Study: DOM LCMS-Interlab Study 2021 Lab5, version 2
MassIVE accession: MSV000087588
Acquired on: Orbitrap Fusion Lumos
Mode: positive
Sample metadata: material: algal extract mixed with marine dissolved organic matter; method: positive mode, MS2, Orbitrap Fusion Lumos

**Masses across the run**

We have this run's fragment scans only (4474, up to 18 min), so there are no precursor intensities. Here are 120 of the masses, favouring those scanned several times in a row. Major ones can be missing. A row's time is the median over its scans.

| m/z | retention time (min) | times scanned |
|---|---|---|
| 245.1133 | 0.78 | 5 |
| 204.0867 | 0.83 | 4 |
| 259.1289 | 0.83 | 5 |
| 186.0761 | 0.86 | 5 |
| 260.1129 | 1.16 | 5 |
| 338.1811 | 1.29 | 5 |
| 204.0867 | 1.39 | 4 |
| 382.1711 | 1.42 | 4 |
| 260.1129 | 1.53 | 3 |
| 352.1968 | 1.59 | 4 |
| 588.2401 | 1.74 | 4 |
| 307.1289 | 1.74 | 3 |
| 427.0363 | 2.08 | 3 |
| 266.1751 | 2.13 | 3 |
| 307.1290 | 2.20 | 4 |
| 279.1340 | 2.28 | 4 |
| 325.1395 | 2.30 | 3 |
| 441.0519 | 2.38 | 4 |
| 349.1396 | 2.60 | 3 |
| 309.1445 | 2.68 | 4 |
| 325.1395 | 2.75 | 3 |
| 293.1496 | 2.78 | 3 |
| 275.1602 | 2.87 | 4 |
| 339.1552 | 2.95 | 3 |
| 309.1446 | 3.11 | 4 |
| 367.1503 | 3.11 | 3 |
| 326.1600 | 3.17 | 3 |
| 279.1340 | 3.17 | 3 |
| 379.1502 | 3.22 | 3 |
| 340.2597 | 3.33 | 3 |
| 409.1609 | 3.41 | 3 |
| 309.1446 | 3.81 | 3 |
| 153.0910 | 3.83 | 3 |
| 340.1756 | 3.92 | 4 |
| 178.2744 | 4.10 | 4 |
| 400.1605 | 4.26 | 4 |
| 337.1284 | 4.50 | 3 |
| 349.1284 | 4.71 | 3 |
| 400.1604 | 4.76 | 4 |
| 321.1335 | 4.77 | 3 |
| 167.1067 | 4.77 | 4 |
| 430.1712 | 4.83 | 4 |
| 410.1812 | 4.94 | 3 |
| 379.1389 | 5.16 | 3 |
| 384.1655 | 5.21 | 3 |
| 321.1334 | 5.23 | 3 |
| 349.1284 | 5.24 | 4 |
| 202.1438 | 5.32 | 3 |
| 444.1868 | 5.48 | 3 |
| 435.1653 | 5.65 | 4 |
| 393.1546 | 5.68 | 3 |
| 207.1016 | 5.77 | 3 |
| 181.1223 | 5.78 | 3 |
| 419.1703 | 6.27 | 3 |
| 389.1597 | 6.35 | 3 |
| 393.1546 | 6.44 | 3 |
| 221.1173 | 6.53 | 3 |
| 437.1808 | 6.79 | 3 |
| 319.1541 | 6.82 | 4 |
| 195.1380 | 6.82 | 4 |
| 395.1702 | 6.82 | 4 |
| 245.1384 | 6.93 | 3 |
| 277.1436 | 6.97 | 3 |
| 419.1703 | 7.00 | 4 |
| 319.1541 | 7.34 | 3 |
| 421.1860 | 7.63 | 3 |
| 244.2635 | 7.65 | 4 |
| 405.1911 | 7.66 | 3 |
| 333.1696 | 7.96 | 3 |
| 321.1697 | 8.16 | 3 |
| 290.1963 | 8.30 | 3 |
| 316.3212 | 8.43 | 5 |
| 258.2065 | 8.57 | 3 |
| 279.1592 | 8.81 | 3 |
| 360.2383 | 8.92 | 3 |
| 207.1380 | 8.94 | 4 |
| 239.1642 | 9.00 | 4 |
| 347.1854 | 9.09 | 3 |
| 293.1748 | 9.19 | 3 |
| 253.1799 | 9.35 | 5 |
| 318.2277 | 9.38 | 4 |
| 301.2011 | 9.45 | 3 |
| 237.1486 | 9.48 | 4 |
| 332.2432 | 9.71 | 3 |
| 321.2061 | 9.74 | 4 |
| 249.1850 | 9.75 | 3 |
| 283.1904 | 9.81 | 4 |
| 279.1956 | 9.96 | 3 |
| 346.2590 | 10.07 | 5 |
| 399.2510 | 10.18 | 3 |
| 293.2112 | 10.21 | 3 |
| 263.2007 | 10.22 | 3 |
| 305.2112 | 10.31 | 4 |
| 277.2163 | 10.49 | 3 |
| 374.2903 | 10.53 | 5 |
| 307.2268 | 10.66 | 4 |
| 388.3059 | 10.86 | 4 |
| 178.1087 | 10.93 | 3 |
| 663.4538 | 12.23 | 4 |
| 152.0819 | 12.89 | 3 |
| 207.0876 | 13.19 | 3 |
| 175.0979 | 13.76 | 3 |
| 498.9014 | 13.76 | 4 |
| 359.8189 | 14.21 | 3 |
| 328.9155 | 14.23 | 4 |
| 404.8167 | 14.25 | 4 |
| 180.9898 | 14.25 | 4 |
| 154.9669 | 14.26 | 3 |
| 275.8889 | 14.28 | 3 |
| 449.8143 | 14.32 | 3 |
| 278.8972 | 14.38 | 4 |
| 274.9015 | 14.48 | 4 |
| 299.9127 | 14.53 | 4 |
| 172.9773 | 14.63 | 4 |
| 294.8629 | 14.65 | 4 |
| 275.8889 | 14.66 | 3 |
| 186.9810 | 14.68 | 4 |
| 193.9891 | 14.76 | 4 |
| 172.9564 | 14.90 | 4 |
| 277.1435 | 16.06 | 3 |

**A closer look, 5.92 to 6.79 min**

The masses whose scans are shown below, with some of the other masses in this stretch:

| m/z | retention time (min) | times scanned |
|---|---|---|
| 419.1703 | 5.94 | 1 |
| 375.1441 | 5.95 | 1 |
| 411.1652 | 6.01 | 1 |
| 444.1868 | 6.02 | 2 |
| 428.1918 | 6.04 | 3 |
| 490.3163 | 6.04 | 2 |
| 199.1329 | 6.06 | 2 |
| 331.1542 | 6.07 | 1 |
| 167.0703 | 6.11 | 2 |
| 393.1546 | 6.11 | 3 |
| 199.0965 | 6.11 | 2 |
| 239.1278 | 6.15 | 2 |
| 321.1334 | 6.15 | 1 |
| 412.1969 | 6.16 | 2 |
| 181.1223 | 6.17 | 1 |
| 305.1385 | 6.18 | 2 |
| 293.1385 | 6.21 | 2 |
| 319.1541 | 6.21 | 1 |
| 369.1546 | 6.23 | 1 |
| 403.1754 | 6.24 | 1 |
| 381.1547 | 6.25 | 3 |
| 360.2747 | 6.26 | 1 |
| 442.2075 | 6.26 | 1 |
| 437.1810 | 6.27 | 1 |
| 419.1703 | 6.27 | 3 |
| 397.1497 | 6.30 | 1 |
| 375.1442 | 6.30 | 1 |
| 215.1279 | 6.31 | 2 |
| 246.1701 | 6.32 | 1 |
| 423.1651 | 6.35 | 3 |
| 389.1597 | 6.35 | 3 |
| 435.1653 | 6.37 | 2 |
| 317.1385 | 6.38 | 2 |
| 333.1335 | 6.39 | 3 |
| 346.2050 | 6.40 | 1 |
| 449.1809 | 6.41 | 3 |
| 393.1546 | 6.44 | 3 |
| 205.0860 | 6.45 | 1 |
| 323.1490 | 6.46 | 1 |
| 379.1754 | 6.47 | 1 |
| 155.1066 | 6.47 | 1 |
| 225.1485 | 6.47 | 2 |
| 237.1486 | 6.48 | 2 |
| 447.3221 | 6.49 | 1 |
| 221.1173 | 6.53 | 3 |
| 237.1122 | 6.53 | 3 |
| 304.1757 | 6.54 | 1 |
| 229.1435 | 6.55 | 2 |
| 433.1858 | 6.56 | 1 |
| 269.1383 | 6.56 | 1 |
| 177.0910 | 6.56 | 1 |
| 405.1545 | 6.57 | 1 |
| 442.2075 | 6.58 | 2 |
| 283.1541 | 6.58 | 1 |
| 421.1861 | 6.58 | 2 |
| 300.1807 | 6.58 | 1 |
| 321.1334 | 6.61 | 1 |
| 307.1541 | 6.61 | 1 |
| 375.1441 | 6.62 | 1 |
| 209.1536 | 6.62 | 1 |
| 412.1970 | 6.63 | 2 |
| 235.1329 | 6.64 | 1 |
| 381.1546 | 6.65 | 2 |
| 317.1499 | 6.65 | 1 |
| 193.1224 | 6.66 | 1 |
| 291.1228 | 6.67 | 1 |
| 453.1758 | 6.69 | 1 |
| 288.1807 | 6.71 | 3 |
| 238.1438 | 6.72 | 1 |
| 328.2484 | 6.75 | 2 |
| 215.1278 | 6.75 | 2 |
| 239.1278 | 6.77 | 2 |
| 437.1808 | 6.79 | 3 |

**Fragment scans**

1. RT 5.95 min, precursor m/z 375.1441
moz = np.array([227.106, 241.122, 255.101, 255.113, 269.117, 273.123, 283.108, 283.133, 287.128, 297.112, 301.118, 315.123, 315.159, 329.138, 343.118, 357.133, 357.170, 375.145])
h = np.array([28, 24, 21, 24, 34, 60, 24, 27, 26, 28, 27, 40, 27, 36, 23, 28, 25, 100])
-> Composition C20H23O7+; not identified further. Possibly formed in the source. Estimated probability 1.00.
Annotated peaks:
  227.106: C15H15O2+
  241.122: C16H17O2+
  255.101: C16H15O3+
  269.117: C17H17O3+
  283.133: C18H19O3+
  287.128: C17H19O4+
  297.112: C18H17O4+
  315.123: C18H19O5+
  329.138: C19H21O5+
  357.133: C20H21O6+
  375.145: C20H23O7+ precursor

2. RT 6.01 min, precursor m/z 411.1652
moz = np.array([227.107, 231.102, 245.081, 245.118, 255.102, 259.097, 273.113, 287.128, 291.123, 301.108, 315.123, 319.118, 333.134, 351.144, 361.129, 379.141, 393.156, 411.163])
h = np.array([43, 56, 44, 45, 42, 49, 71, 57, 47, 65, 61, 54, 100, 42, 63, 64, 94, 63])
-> Ion C20H27O9+, likely [M+H]+ of C20H26O9; structure open. Estimated probability 0.88.
Annotated peaks:
  227.107: C15H15O2+
  231.102: C14H15O3+
  245.081: C14H13O4+
  245.118: C15H17O3+
  259.097: C15H15O4+
  273.113: C16H17O4+
  287.128: C17H19O4+
  291.123: C16H19O5+
  315.123: C18H19O5+
  333.134: C18H21O6+
  351.144: C18H23O7+
  411.163: C20H27O9+ precursor

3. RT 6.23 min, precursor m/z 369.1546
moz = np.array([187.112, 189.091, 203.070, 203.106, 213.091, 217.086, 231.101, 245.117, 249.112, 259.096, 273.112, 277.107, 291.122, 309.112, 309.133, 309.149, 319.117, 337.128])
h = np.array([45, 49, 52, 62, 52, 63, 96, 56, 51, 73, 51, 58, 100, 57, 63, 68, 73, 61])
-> Ion C18H25O8+, likely [M+H]+ of C18H24O8; structure open. Estimated probability 0.84.
Annotated peaks:
  187.112: C13H15O+
  189.091: C12H13O2+
  203.070: C12H11O3+
  203.106: C13H15O2+
  217.086: C13H13O3+
  231.101: C14H15O3+
  245.117: C15H17O3+
  249.112: C14H17O4+
  259.096: C15H15O4+
  273.112: C16H17O4+
  277.107: C15H17O5+
  291.122: C16H19O5+
  309.133: C16H21O6+
  319.117: C17H19O6+
  337.128: C17H21O7+

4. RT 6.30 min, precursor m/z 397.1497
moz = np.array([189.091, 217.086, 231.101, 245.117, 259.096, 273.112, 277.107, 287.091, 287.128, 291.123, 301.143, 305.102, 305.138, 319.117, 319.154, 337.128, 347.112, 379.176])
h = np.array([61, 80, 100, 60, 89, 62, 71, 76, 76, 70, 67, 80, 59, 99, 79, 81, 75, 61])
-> Ion C19H25O9+, likely [M+H]+ of C19H24O9; structure open. Estimated probability 0.86.
Annotated peaks:
  189.091: C12H13O2+
  217.086: C13H13O3+
  231.101: C14H15O3+
  245.117: C15H17O3+
  259.096: C15H15O4+
  273.112: C16H17O4+
  277.107: C15H17O5+
  287.091: C16H15O5+
  287.128: C17H19O4+
  291.123: C16H19O5+
  301.143: C18H21O4+
  305.102: C16H17O6+
  305.138: C17H21O5+
  319.117: C17H19O6+
  319.154: C18H23O5+
  337.128: C17H21O7+
  347.112: C18H19O7+

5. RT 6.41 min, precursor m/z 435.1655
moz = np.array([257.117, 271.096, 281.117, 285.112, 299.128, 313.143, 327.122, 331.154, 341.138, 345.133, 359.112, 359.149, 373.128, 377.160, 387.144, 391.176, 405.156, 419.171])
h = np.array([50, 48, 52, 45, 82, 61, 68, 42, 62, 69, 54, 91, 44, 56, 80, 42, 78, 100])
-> Composition C22H27O9+; not identified further. Estimated probability 0.95.
Annotated peaks:
  257.117: C16H17O3+
  271.096: C16H15O4+
  281.117: C18H17O3+
  285.112: C17H17O4+
  299.128: C18H19O4+
  313.143: C19H21O4+
  327.122: C19H19O5+
  331.154: C19H23O5+
  341.138: C20H21O5+
  345.133: C19H21O6+
  359.112: C19H19O7+
  359.149: C20H23O6+
  373.128: C20H21O7+
  387.144: C21H23O7+

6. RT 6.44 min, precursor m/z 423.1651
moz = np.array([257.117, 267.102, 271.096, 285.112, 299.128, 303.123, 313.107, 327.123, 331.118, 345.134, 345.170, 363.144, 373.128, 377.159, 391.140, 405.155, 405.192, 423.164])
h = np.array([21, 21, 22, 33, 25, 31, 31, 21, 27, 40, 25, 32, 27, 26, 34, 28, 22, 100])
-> Ion C21H27O9+, likely [M+H]+ of C21H26O9; structure open. Estimated probability 0.87.
Annotated peaks:
  257.117: C16H17O3+
  271.096: C16H15O4+
  285.112: C17H17O4+
  299.128: C18H19O4+
  303.123: C17H19O5+
  313.107: C18H17O5+
  327.123: C19H19O5+
  331.118: C18H19O6+
  345.134: C19H21O6+
  363.144: C19H23O7+
  373.128: C20H21O7+
  377.159: C20H25O7+
  423.164: C21H27O9+ precursor

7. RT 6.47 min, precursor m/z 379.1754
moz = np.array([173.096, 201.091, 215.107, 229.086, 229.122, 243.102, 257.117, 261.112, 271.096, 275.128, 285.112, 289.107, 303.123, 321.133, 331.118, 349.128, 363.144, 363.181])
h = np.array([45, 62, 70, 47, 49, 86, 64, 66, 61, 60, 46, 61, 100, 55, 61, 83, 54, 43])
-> Ion C20H27O7+, likely [M+H]+ of C20H26O7; structure open. Estimated probability 0.85.
Annotated peaks:
  173.096: C12H13O+
  201.091: C13H13O2+
  215.107: C14H15O2+
  229.086: C14H13O3+
  229.122: C15H17O2+
  243.102: C15H15O3+
  257.117: C16H17O3+
  261.112: C15H17O4+
  275.128: C16H19O4+
  285.112: C17H17O4+
  289.107: C16H17O5+
  303.123: C17H19O5+
  321.133: C17H21O6+
  331.118: C18H19O6+
  349.128: C18H21O7+
  363.144: C19H23O7+

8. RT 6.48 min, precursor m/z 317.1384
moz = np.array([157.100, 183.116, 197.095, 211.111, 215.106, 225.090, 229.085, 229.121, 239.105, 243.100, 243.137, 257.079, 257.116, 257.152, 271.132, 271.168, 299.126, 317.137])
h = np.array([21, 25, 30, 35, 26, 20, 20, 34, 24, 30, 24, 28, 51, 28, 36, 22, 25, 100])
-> Composition C18H21O5+; not identified further. Estimated probability 1.00.
Annotated peaks:
  157.100: C12H13+
  183.116: C14H15+
  197.095: C14H13O+
  211.111: C15H15O+
  215.106: C14H15O2+
  225.090: C15H13O2+
  229.085: C14H13O3+
  229.121: C15H17O2+
  239.105: C16H15O2+
  243.100: C15H15O3+
  243.137: C16H19O2+
  271.132: C17H19O3+
  317.137: C18H21O5+ precursor

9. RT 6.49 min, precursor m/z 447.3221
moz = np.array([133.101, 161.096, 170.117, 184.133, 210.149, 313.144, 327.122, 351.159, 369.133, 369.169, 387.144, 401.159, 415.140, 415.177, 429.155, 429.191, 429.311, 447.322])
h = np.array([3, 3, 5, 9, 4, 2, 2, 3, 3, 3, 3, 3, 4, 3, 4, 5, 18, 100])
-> Best ion formula, uncertain: C26H43N2O4+. This scan alone may not settle the call.

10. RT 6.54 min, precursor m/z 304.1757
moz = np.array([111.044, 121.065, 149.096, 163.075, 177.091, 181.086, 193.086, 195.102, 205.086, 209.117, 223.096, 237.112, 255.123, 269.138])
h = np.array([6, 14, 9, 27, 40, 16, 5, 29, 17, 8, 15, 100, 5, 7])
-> Ion C14H26NO6+, likely [M+NH4]+ of C14H22O6; structure open. Estimated probability 0.99.
Annotated peaks:
  111.044: C6H7O2+
  121.065: C8H9O+
  149.096: C10H13O+
  163.075: C10H11O2+
  177.091: C11H13O2+
  193.086: C11H13O3+
  195.102: C11H15O3+
  205.086: C12H13O3+
  209.117: C12H17O3+
  223.096: C12H15O4+
  237.112: C13H17O4+
  255.123: C13H19O5+
  269.138: C14H21O5+

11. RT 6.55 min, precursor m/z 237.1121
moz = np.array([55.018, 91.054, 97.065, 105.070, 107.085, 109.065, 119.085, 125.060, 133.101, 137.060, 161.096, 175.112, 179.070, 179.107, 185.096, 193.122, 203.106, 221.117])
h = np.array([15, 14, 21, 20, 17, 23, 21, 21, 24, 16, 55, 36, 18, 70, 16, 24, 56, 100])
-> Composition C13H17O4+; not identified further. Estimated probability 0.99.
Annotated peaks:
  55.018: C3H3O+
  91.054: C7H7+
  97.065: C6H9O+
  105.070: C8H9+
  107.085: C8H11+
  109.065: C7H9O+
  119.085: C9H11+
  125.060: C7H9O2+
  133.101: C10H13+
  137.060: C8H9O2+
  161.096: C11H13O+
  175.112: C12H15O+
  179.070: C10H11O3+
  179.107: C11H15O2+
  193.122: C12H17O2+

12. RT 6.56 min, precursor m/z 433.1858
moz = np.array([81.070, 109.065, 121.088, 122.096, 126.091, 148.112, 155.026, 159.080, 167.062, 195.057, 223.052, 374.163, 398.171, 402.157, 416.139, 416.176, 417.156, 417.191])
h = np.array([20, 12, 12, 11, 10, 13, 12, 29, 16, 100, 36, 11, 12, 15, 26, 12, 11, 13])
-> Composition C23H29O8+; not identified further. This scan alone may not settle the call. Some main peaks are unassigned, so the spectrum may be mixed.

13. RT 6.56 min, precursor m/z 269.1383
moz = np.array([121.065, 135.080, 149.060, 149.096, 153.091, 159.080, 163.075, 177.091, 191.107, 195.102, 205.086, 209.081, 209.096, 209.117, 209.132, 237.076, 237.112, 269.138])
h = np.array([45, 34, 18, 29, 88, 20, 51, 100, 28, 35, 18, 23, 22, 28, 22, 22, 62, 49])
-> Elutes with scan 10, and the two masses fit one molecule, C14H22O6, as [M+NH4]+ there and [M+H-H2O]+ here. That would make the ion C14H21O5+.
Annotated peaks:
  121.065: C8H9O+
  135.080: C9H11O+
  149.060: C9H9O2+
  149.096: C10H13O+
  153.091: C9H13O2+
  159.080: C11H11O+
  163.075: C10H11O2+
  177.091: C11H13O2+
  191.107: C12H15O2+
  195.102: C11H15O3+
  205.086: C12H13O3+
  209.081: C11H13O4+
  209.117: C12H17O3+
  237.112: C13H17O4+
  269.138: C14H21O5+ precursor

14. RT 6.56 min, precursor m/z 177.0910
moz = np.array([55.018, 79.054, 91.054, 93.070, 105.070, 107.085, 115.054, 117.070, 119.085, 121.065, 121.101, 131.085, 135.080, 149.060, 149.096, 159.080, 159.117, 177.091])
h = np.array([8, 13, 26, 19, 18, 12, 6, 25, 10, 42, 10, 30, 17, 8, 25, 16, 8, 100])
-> Composition C11H13O2+; not identified further. Estimated probability 0.99.
Annotated peaks:
  55.018: C3H3O+
  79.054: C6H7+
  91.054: C7H7+
  93.070: C7H9+
  105.070: C8H9+
  107.085: C8H11+
  115.054: C9H7+
  117.070: C9H9+
  119.085: C9H11+
  121.065: C8H9O+
  121.101: C9H13+
  131.085: C10H11+
  135.080: C9H11O+
  149.060: C9H9O2+
  149.096: C10H13O+
  159.080: C11H11O+
  177.091: C11H13O2+ precursor

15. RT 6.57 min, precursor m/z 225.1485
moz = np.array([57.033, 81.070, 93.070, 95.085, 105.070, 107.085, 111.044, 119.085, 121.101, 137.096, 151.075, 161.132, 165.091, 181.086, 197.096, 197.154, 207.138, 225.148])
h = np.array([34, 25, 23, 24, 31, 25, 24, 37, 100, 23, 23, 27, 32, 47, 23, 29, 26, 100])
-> Composition C13H21O3+; not identified further. Estimated probability 1.00.
Annotated peaks:
  57.033: C3H5O+
  81.070: C6H9+
  93.070: C7H9+
  95.085: C7H11+
  105.070: C8H9+
  107.085: C8H11+
  111.044: C6H7O2+
  119.085: C9H11+
  121.101: C9H13+
  137.096: C9H13O+
  151.075: C9H11O2+
  161.132: C12H17+
  165.091: C10H13O2+
  181.086: C10H13O3+
  197.154: C12H21O2+
  207.138: C13H19O2+
  225.148: C13H21O3+ precursor

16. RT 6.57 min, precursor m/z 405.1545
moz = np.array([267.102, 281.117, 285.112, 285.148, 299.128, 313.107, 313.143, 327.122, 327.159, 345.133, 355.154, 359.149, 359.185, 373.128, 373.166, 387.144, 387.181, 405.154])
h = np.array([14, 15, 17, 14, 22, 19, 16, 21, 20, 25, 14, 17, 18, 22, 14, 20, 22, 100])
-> Ion C21H25O8+, likely [M+H]+ of C21H24O8; structure open. Estimated probability 0.82.
Annotated peaks:
  267.102: C17H15O3+
  281.117: C18H17O3+
  285.112: C17H17O4+
  285.148: C18H21O3+
  299.128: C18H19O4+
  313.107: C18H17O5+
  313.143: C19H21O4+
  327.122: C19H19O5+
  327.159: C20H23O4+
  345.133: C19H21O6+
  359.149: C20H23O6+
  373.128: C20H21O7+
  387.144: C21H23O7+
  405.154: C21H25O8+ precursor

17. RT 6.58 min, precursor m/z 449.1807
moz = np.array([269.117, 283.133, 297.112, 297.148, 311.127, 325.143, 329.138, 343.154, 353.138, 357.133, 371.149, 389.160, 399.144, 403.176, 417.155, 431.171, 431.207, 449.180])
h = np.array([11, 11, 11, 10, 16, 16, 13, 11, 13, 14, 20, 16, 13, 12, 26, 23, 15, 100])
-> Composition C23H29O9+; not identified further. Estimated probability 0.99.
Annotated peaks:
  269.117: C17H17O3+
  283.133: C18H19O3+
  297.112: C18H17O4+
  297.148: C19H21O3+
  311.127: C19H19O4+
  325.143: C20H21O4+
  329.138: C19H21O5+
  343.154: C20H23O5+
  353.138: C21H21O5+
  357.133: C20H21O6+
  371.149: C21H23O6+
  389.160: C21H25O7+
  399.144: C22H23O7+
  403.176: C22H27O7+
  431.171: C23H27O8+
  449.180: C23H29O9+ precursor

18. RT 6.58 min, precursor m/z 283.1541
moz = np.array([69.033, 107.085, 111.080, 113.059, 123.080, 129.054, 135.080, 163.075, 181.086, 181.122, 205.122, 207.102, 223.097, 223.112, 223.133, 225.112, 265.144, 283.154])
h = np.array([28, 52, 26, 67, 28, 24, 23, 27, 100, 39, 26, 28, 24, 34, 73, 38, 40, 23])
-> Composition C15H23O5+; not identified further. Estimated probability 1.00.
Annotated peaks:
  69.033: C4H5O+
  107.085: C8H11+
  111.080: C7H11O+
  113.059: C6H9O2+
  123.080: C8H11O+
  129.054: C6H9O3+
  135.080: C9H11O+
  163.075: C10H11O2+
  181.086: C10H13O3+
  181.122: C11H17O2+
  205.122: C13H17O2+
  207.102: C12H15O3+
  223.097: C12H15O4+
  223.133: C13H19O3+
  225.112: C12H17O4+
  265.144: C15H21O4+
  283.154: C15H23O5+ precursor

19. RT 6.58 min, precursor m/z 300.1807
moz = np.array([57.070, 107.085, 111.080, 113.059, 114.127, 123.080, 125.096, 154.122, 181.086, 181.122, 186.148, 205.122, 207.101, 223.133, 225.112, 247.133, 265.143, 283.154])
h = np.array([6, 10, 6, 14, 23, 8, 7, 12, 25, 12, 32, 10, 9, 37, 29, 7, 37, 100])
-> Composition C15H26NO5+; not identified further. Estimated probability 1.00.
Annotated peaks:
  57.070: C4H9+
  107.085: C8H11+
  111.080: C7H11O+
  113.059: C6H9O2+
  123.080: C8H11O+
  125.096: C8H13O+
  154.122: C9H16NO+
  181.086: C10H13O3+
  181.122: C11H17O2+
  186.148: C10H20NO2+
  205.122: C13H17O2+
  207.101: C12H15O3+
  223.133: C13H19O3+
  225.112: C12H17O4+
  247.133: C15H19O3+
  265.143: C15H21O4+
  283.154: C15H23O5+

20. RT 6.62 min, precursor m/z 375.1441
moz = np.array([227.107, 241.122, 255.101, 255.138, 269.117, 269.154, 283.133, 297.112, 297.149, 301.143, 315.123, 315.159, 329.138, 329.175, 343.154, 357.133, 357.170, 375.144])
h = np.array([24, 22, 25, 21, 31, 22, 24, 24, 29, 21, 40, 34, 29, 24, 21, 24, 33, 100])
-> Composition C20H23O7+; not identified further. Estimated probability 1.00.
Annotated peaks:
  227.107: C15H15O2+
  241.122: C16H17O2+
  255.101: C16H15O3+
  255.138: C17H19O2+
  269.117: C17H17O3+
  269.154: C18H21O2+
  283.133: C18H19O3+
  297.112: C18H17O4+
  297.149: C19H21O3+
  301.143: C18H21O4+
  315.123: C18H19O5+
  329.138: C19H21O5+
  357.133: C20H21O6+
  375.144: C20H23O7+ precursor

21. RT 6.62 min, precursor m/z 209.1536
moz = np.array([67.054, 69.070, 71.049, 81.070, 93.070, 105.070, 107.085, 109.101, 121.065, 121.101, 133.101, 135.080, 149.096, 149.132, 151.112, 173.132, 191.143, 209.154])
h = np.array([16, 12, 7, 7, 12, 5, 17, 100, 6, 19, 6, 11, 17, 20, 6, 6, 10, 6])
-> Composition C13H21O2+; not identified further. Estimated probability 1.00.
Annotated peaks:
  67.054: C5H7+
  69.070: C5H9+
  71.049: C4H7O+
  81.070: C6H9+
  93.070: C7H9+
  105.070: C8H9+
  107.085: C8H11+
  109.101: C8H13+
  121.065: C8H9O+
  121.101: C9H13+
  133.101: C10H13+
  135.080: C9H11O+
  149.096: C10H13O+
  149.132: C11H17+
  151.112: C10H15O+
  173.132: C13H17+
  191.143: C13H19O+
  209.154: C13H21O2+ precursor

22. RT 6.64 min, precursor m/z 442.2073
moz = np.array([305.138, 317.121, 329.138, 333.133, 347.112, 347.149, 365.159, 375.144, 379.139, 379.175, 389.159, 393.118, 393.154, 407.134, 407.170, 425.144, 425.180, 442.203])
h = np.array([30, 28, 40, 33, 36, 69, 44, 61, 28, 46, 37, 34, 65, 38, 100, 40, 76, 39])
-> Composition C21H32NO9+; not identified further. Estimated probability 1.00.
Annotated peaks:
  305.138: C17H21O5+
  329.138: C19H21O5+
  333.133: C18H21O6+
  347.112: C18H19O7+
  347.149: C19H23O6+
  365.159: C19H25O7+
  375.144: C20H23O7+
  379.139: C19H23O8+
  379.175: C20H27O7+
  389.159: C21H25O7+
  393.154: C20H25O8+
  407.170: C21H27O8+
  425.180: C21H29O9+
  442.203: C21H32NO9+ precursor

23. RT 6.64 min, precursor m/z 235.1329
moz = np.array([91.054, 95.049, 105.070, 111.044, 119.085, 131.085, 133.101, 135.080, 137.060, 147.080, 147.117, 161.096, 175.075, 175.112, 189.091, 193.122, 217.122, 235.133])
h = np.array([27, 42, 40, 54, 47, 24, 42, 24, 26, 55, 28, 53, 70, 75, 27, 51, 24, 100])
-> Composition C14H19O3+; not identified further. Estimated probability 1.00.
Annotated peaks:
  91.054: C7H7+
  95.049: C6H7O+
  105.070: C8H9+
  111.044: C6H7O2+
  119.085: C9H11+
  131.085: C10H11+
  133.101: C10H13+
  135.080: C9H11O+
  137.060: C8H9O2+
  147.080: C10H11O+
  147.117: C11H15+
  161.096: C11H13O+
  175.075: C11H11O2+
  175.112: C12H15O+
  189.091: C12H13O2+
  193.122: C12H17O2+
  217.122: C14H17O2+
  235.133: C14H19O3+ precursor

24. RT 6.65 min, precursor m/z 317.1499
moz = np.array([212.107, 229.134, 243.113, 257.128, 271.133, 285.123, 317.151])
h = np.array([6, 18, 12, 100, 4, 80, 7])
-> Ion C17H21N2O4+, likely [M+H]+ of C17H20N2O4; structure open. Estimated probability 0.93.
Annotated peaks:
  212.107: C14H14NO+
  229.134: C14H17N2O+
  243.113: C14H15N2O2+
  257.128: C15H17N2O2+
  285.123: C16H17N2O3+
  317.151: C17H21N2O4+ precursor
Structure candidates for C17H20N2O4 [M+H]+, most likely first:
  C=CC1=C(C)C(=CC2=C(C)C(CCC(=O)OC)C(=O)N2)NC1=O (in silico), p=0.14
  CCC1=C(C=C2NC(=O)C(C=CC(=O)OC)=C2C)NC(=O)C1C (in silico), p=0.04
  not listed, p=0.82

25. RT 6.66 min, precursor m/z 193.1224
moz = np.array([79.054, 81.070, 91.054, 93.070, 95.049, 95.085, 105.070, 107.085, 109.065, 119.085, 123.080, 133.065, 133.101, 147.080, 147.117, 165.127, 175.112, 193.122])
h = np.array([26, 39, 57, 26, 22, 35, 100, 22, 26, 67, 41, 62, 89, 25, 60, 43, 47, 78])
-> Composition C12H17O2+; not identified further. Estimated probability 1.00.
Annotated peaks:
  79.054: C6H7+
  81.070: C6H9+
  91.054: C7H7+
  93.070: C7H9+
  95.049: C6H7O+
  95.085: C7H11+
  105.070: C8H9+
  107.085: C8H11+
  109.065: C7H9O+
  119.085: C9H11+
  123.080: C8H11O+
  133.065: C9H9O+
  133.101: C10H13+
  147.080: C10H11O+
  147.117: C11H15+
  165.127: C11H17O+
  175.112: C12H15O+
  193.122: C12H17O2+ precursor

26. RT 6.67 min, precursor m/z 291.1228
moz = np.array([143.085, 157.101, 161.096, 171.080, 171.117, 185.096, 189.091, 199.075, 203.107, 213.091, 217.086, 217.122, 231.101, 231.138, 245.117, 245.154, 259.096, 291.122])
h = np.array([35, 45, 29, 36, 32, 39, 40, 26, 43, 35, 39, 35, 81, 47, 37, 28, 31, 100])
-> Composition C16H19O5+; not identified further. Estimated probability 1.00.
Annotated peaks:
  143.085: C11H11+
  157.101: C12H13+
  161.096: C11H13O+
  171.080: C12H11O+
  171.117: C13H15+
  185.096: C13H13O+
  189.091: C12H13O2+
  199.075: C13H11O2+
  203.107: C13H15O2+
  213.091: C14H13O2+
  217.086: C13H13O3+
  217.122: C14H17O2+
  231.101: C14H15O3+
  245.117: C15H17O3+
  259.096: C15H15O4+
  291.122: C16H19O5+ precursor

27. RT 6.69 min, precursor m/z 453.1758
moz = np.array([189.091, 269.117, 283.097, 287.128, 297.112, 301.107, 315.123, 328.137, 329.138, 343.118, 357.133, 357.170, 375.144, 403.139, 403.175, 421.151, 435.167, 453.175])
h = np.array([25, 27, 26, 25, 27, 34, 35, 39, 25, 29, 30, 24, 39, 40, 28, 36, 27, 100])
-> Best ion formula, uncertain: C22H29O10+. Estimated probability 0.89.
Annotated peaks:
  189.091: C12H13O2+
  269.117: C17H17O3+
  287.128: C17H19O4+
  301.107: C17H17O5+
  315.123: C18H19O5+
  329.138: C19H21O5+
  343.118: C19H19O6+
  357.133: C20H21O6+
  357.170: C21H25O5+
  375.144: C20H23O7+
  403.139: C21H23O8+
  453.175: C22H29O10+ precursor

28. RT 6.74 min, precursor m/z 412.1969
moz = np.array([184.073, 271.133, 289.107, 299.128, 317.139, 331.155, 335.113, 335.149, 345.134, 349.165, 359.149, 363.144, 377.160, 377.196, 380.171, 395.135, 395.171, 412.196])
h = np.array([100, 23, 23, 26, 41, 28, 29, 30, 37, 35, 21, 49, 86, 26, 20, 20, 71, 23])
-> Neutral losses: NH3 to 395.171, CH4O to 380.171, H2O + NH3 to 377.160.

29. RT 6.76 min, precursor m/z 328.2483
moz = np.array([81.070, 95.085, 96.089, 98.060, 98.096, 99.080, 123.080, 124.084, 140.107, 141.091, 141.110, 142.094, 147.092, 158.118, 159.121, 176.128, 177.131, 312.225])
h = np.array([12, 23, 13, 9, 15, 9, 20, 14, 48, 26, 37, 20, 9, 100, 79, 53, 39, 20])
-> [M+H]+ of C18H33NO4; a weak lead is CC(C)CC1NC(=O)CCCCCCCC(C)OC(=O)CC1O or something close to it. Estimated probability 0.60.
Annotated peaks:
  81.070: C6H9+
  95.085: C7H11+
  98.060: C5H8NO+
  98.096: C6H12N+
  99.080: C6H11O+
  123.080: C8H11O+
  140.107: C8H14NO+
  141.091: C8H13O2+
  158.118: C8H16NO2+
  176.128: C8H18NO3+

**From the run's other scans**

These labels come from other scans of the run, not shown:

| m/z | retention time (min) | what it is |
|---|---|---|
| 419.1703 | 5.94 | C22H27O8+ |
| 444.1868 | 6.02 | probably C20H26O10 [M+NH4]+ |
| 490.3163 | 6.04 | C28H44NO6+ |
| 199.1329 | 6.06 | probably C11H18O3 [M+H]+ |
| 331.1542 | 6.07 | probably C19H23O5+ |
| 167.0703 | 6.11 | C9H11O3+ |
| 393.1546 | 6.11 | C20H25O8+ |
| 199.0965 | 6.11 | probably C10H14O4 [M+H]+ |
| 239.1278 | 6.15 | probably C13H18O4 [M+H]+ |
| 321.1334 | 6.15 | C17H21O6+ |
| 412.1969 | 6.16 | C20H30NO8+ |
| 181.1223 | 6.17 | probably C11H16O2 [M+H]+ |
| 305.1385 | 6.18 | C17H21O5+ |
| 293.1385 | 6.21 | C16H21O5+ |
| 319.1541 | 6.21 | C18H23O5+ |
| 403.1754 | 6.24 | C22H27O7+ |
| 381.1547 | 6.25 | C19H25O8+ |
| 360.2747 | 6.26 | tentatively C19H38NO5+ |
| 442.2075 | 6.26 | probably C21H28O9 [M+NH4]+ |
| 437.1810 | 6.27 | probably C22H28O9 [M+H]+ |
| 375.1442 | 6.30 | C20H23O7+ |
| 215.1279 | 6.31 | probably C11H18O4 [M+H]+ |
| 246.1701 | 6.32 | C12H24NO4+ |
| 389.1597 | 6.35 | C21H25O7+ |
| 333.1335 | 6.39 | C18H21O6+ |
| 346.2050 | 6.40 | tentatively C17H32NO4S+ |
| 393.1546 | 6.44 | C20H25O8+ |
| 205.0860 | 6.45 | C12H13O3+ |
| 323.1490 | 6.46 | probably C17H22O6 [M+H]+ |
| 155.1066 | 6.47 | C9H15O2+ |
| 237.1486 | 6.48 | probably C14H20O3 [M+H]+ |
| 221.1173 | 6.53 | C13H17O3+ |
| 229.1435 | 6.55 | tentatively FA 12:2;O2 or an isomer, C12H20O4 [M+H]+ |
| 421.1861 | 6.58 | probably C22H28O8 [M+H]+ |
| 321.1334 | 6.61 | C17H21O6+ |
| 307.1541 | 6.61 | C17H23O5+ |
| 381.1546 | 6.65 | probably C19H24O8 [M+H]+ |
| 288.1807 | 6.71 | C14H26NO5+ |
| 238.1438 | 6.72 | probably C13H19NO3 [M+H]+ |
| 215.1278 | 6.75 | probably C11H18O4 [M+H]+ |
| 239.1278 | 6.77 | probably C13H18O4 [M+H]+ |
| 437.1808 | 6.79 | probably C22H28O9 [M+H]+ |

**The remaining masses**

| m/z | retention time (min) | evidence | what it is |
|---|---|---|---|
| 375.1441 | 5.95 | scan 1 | C20H23O7+ |
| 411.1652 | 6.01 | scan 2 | probably C20H26O9 [M+H]+ |
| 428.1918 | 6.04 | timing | probably [M+NH4]+ of the molecule that gives 411.1652 (C20H26O9) |
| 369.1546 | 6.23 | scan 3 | probably C18H24O8 [M+H]+ |
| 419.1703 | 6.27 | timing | probably [M+H-H2O]+ of the molecule that gives 437.1810 (C22H28O9) |
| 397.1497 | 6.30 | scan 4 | probably C19H24O9 [M+H]+ |
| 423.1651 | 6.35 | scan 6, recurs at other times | probably C21H26O9 [M+H]+ (perhaps background, or a peak's tail) |
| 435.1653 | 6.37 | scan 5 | C22H27O9+ |
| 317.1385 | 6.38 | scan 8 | C18H21O5+ |
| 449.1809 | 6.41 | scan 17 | C23H29O9+ |
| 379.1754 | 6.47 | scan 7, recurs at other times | probably C20H26O7 [M+H]+ (perhaps background, or a peak's tail) |
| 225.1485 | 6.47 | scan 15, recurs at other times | C13H21O3+ (perhaps background, or a peak's tail) |
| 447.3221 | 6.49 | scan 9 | tentatively C26H43N2O4+ |
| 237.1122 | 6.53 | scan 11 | C13H17O4+ |
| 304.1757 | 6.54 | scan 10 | probably C14H22O6 [M+NH4]+ |
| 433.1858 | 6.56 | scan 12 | probably C23H29O8+ (the spectrum may be mixed) |
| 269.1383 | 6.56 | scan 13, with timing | probably [M+H-H2O]+ of the molecule that gives 304.1757 (C14H22O6) |
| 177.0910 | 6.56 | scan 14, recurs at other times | C11H13O2+ (perhaps background, or a peak's tail) |
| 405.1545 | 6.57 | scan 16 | probably C21H24O8 [M+H]+ |
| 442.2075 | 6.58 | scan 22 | C21H32NO9+ |
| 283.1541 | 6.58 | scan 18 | C15H23O5+ |
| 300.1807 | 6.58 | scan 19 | C15H26NO5+ |
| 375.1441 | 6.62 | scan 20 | C20H23O7+ |
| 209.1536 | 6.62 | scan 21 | C13H21O2+ |
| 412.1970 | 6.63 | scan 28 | unlabelled |
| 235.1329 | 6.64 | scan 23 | C14H19O3+ |
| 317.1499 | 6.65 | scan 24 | probably C17H20N2O4 [M+H]+ |
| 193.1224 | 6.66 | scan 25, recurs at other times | C12H17O2+ (perhaps background, or a peak's tail) |
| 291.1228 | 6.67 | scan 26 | C16H19O5+ |
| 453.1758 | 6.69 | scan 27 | tentatively C22H29O10+ |
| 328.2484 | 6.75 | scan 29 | tentatively CC(C)CC1NC(=O)CCCCCCCC(C)OC(=O)CC1O or an isomer, C18H33NO4 [M+H]+ |

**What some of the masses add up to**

- At 6.01 min, 2 masses probably come from one molecule, C20H26O9: 411.1652 [M+H]+ and 428.1918 [M+NH4]+.
- At 6.27 min, 2 masses probably come from one molecule, C22H28O9: 437.1810 [M+H]+ and 419.1703 [M+H-H2O]+.
- At 6.54 min, 2 masses probably come from one molecule, C14H22O6: 304.1757 [M+NH4]+ and 269.1383 [M+H-H2O]+.